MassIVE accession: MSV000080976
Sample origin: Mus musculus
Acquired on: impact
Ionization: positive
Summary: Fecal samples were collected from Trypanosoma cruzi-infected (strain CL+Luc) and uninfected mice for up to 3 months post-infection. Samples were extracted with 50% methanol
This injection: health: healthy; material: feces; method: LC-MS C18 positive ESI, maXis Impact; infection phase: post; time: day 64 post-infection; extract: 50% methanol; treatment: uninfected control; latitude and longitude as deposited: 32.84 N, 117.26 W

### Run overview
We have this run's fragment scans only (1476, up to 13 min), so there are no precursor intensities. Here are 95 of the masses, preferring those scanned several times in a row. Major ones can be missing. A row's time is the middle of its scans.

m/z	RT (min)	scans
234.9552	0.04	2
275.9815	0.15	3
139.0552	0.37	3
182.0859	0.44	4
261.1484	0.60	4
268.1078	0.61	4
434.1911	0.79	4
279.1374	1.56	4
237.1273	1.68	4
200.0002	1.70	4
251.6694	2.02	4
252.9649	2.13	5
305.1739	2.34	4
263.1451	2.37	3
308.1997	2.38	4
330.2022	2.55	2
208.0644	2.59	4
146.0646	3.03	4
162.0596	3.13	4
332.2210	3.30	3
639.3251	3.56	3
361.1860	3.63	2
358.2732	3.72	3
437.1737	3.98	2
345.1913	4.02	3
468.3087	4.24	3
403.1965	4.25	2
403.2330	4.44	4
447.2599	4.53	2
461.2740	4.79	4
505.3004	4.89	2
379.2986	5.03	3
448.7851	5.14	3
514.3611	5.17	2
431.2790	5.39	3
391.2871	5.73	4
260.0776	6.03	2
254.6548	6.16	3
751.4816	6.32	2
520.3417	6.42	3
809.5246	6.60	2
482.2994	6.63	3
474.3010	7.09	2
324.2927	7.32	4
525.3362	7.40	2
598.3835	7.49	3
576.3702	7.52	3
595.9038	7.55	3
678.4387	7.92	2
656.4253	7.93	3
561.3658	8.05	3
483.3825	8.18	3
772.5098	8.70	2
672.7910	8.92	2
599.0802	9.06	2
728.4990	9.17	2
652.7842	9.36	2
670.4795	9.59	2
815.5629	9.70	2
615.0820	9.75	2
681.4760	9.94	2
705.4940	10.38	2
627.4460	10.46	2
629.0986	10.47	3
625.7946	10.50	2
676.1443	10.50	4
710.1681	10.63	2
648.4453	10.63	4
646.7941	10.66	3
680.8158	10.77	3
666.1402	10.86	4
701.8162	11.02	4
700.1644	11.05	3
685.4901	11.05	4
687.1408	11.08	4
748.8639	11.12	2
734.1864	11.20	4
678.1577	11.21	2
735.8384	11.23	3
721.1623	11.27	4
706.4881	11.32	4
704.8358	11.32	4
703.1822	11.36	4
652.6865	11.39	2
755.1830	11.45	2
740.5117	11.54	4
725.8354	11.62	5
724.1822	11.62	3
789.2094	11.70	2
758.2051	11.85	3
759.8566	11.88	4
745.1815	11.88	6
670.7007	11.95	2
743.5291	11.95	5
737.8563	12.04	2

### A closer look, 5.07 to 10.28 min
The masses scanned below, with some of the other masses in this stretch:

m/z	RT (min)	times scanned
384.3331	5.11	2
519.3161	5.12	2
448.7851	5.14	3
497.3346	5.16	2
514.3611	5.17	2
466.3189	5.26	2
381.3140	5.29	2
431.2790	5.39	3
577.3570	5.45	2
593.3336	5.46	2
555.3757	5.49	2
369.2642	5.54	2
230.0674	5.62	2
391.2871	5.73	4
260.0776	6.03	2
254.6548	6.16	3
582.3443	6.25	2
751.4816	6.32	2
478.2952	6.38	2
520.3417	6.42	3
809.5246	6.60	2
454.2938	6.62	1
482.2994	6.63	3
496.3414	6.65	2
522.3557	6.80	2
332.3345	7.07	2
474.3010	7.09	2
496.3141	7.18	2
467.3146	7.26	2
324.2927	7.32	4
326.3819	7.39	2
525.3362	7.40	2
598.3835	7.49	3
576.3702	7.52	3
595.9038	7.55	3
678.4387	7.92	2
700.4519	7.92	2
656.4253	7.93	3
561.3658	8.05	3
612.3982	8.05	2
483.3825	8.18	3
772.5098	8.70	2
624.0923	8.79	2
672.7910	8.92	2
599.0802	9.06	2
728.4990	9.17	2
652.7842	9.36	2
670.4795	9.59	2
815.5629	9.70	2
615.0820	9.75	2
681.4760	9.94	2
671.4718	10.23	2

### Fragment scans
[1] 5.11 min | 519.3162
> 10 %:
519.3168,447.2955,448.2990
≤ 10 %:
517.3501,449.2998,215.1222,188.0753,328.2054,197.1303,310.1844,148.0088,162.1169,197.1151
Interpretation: Tentative composition C24H48NaO10+. Another ion of the same compound would help confirm this. Confidence 0.71.

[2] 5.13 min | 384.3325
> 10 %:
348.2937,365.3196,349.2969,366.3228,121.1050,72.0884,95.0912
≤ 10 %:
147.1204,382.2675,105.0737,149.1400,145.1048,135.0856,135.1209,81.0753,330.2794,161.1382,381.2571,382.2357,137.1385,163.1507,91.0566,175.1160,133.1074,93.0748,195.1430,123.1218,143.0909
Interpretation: Small ions: 149.1400 C5H17N4O+. Tentative formulas, best first: C20H42N5O2+ 0.13.

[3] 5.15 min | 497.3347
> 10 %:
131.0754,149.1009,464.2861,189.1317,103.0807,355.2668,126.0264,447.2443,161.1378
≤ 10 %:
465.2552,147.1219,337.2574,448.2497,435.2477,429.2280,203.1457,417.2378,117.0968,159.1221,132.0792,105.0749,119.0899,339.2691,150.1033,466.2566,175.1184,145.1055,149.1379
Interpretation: Tentative composition C24H49O10+. Another ion of the same compound would help confirm this. Some main peaks are unassigned, so the spectrum may be mixed.

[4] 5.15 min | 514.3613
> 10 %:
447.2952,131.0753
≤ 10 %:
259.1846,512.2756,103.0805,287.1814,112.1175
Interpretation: Likely formula C24H48O10 ([M+NH4]+, ion C24H52NO10+). A better scan would help confirm this. Confidence 0.71.
Peak formulas, by exact mass:
  447.2952 C23H43O8+
Chance of each structure for C24H48O10 [M+NH4]+:
  CC(O)COC(C)COC(C)COC(C)COC(C)COC(C)COC(C)COC(C)C(=O)O (in silico): 0.12
  none of these: 0.88

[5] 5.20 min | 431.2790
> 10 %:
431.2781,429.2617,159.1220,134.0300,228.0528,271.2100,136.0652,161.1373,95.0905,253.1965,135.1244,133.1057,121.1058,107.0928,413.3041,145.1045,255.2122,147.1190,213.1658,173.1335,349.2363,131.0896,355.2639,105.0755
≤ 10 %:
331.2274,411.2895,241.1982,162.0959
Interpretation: The ion is C24H40NaO5+. A better scan would help confirm this.

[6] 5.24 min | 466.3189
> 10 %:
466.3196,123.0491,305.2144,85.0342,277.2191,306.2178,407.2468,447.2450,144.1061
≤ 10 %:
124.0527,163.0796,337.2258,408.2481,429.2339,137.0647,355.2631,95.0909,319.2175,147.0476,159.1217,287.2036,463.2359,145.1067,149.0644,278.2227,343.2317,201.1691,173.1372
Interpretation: The ion is C26H44NO6+.

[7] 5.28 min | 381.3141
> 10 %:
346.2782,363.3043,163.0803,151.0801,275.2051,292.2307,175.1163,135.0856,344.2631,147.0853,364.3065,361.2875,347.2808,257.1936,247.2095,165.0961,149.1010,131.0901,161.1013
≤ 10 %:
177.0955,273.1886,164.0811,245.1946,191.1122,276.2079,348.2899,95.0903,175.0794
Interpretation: Tentative composition C22H41N2O3+. A better scan would help confirm this.

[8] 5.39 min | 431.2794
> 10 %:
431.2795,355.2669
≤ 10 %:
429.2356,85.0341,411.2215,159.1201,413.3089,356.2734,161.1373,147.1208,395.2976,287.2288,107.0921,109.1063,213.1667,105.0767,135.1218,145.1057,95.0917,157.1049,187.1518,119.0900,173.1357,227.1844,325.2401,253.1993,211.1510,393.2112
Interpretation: Tentative composition C24H40NaO5+.

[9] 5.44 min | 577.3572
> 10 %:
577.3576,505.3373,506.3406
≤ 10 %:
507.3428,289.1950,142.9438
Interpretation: Likely formula C27H54O11 ([M+Na]+, ion C27H54NaO11+). Confidence 0.84. Likely class: Organooxygen compounds. Another ion of the same compound would help confirm this.

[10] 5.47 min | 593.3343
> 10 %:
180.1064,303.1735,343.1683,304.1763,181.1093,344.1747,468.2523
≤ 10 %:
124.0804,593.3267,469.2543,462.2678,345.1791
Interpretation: Elutes with scan 9, and the two masses fit one molecule, C27H54O11, as [M+Na]+ there and [M+K]+ here. From this scan alone: The ion is C33H45N4O6+.

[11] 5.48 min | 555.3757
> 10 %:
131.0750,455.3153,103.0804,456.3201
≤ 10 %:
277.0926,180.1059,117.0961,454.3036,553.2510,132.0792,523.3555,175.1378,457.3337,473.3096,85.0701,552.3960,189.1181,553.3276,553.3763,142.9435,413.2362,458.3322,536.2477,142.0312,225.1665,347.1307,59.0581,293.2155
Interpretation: Comes out with scan 9, and the two masses fit one molecule, C27H54O11, as [M+Na]+ there and [M+H]+ here. So this ion is probably C27H55O11+.

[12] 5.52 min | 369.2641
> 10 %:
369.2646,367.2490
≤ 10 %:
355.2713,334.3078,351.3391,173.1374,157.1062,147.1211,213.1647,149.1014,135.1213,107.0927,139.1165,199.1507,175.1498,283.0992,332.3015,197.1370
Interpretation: Tentative composition C21H37O5+. Another ion of the same compound would help confirm this.

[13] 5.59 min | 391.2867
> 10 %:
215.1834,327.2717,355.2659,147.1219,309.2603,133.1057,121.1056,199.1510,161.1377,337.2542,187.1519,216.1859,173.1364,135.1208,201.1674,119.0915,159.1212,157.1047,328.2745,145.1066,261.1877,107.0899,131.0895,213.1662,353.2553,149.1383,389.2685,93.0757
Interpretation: The ion is C24H39O4+. A better scan would help confirm this. Some main peaks are unassigned, so the spectrum may be mixed.

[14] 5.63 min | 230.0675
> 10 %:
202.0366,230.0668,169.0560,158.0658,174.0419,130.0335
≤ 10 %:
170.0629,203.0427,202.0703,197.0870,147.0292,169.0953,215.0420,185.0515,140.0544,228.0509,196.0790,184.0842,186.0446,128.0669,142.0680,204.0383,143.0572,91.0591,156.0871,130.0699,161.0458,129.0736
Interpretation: Precursor loses C2H4 to 202.0366. Tentative formulas, best first: C10H16NOS2+ 0.33.

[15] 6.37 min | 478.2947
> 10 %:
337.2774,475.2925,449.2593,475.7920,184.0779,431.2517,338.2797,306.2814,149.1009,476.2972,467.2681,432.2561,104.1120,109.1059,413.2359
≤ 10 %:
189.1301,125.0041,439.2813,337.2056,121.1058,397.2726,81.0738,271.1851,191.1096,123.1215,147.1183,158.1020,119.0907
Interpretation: The ion is C23H45NO7P+. Confidence 0.99.
Peak formulas, by exact mass:
  147.1183 C11H15+
  184.0779 C12H10NO+
  189.1301 C13H17O+
  191.1096 C12H15O2+
  306.2814 C20H36NO+
  337.2774 C21H37O3+
  397.2726 C19H42O6P+
  439.2813 C21H44O7P+

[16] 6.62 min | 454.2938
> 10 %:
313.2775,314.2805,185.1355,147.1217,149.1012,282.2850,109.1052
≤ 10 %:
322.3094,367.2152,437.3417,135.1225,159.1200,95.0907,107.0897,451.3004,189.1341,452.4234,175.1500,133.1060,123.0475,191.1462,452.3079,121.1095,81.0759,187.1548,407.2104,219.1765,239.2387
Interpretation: LPE 16:0, C21H44NO7P, [M+H]+; lysophosphatidylethanolamine by its class-specific fragments. Branching and the place of the chain on the backbone are not determined.
Peak formulas, by exact mass:
  219.1765 C15H23O+
  239.2387 C16H31O+
  313.2775 C19H37O3+

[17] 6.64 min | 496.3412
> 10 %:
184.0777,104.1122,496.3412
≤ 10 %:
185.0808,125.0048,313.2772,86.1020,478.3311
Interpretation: The ion is C24H51NO7P+. Confidence 0.99. Likely class: Glycerophospholipids.
Peak formulas, by exact mass:
  184.0777 C12H10NO+
  313.2772 C19H37O3+
  496.3412 precursor

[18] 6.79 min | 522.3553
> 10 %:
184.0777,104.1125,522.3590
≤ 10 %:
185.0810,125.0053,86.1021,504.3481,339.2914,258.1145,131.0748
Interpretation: [M+H]+ of LPC 18:1, C26H52NO7P; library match, given at the level the spectrum supports.
Peak formulas, by exact mass:
  184.0777 C12H10NO+
  339.2914 C21H39O3+
  504.3481 C26H51NO6P+
  522.3590 precursor

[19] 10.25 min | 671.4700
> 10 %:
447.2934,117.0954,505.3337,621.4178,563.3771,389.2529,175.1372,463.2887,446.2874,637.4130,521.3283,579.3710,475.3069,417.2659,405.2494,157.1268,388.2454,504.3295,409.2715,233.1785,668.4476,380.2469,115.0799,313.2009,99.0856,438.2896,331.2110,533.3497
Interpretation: Best formula C35H56F2N10O as [M+H]+; not identified further.
Peak formulas, by exact mass:
  380.2469 C22H30N5O+
  438.2896 C20H34F2N9+
  475.3069 C22H36FN10O+
  504.3295 C26H40F2N7O+
  521.3283 C24H39F2N10O+
  563.3771 C27H45F2N10O+
  579.3710 C32H45F2N8+

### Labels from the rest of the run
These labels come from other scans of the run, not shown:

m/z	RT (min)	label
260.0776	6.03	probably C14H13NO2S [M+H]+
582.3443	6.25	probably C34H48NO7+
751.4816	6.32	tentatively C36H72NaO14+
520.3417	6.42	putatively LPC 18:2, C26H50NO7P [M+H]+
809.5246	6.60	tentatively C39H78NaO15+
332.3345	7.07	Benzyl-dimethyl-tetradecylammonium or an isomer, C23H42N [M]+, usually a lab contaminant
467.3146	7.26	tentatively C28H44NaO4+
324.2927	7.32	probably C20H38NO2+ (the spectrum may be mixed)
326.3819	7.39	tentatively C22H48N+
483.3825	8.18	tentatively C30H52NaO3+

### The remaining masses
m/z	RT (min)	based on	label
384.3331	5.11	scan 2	no label
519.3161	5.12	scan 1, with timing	probably [M+Na]+ of the molecule that gives 514.3611 (C24H48O10)
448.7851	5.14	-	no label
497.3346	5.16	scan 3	tentatively C24H49O10+ (the spectrum may be mixed)
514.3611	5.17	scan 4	probably C24H48O10 [M+NH4]+
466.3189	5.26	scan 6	probably C26H44NO6+
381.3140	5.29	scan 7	tentatively C22H41N2O3+
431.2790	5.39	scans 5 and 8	probably C24H40NaO5+
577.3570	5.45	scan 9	probably C27H54O11 [M+Na]+
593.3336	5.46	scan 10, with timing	probably C33H45N4O6+, though it may just be [M+K]+ of the molecule that gives 577.3570 (C27H54O11)
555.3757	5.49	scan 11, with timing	probably [M+H]+ of the molecule that gives 577.3570 (C27H54O11)
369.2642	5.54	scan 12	tentatively C21H37O5+
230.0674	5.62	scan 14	no label
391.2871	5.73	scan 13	probably C24H39O4+ (the spectrum may be mixed)
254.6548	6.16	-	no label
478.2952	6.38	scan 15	C23H45NO7P+
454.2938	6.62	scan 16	LPE 16:0, C21H44NO7P [M+H]+
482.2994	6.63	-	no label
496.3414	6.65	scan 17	C24H51NO7P+
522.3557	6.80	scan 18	putatively LPC 18:1, C26H52NO7P [M+H]+
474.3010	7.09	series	probably an ethoxylated polymer, in a series 44.026 Da apart in neutral mass
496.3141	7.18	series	probably an ethoxylated polymer, in a series 44.026 Da apart in neutral mass
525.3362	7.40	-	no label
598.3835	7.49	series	probably an ethoxylated polymer, in a series 44.026 Da apart in neutral mass
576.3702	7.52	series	probably an ethoxylated polymer, in a series 44.026 Da apart in neutral mass
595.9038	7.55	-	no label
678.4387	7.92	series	probably an ethoxylated polymer, in a series 44.026 Da apart in neutral mass
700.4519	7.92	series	probably an ethoxylated polymer, in a series 44.026 Da apart in neutral mass
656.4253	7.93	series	probably an ethoxylated polymer, in a series 44.026 Da apart in neutral mass
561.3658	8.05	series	probably an ethoxylated polymer, in a series 44.026 Da apart in neutral mass
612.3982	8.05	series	probably an ethoxylated polymer, in a series 44.026 Da apart in neutral mass
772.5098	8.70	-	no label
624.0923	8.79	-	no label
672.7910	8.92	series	probably an ethoxylated polymer, in a series 44.026 Da apart in neutral mass
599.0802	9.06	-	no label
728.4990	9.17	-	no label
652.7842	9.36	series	probably an ethoxylated polymer, in a series 44.026 Da apart in neutral mass
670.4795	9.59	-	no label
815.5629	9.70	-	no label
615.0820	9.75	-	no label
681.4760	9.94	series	probably an ethoxylated polymer, in a series 44.026 Da apart in neutral mass
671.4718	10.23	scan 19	probably C35H56F2N10O [M+H]+

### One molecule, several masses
- At 5.17 min, 2 masses probably come from one molecule, C24H48O10: 514.3611 [M+NH4]+ and 519.3161 [M+Na]+.
- At 5.45 min, 2 masses probably come from one molecule, C27H54O11: 577.3570 [M+Na]+ and 555.3757 [M+H]+.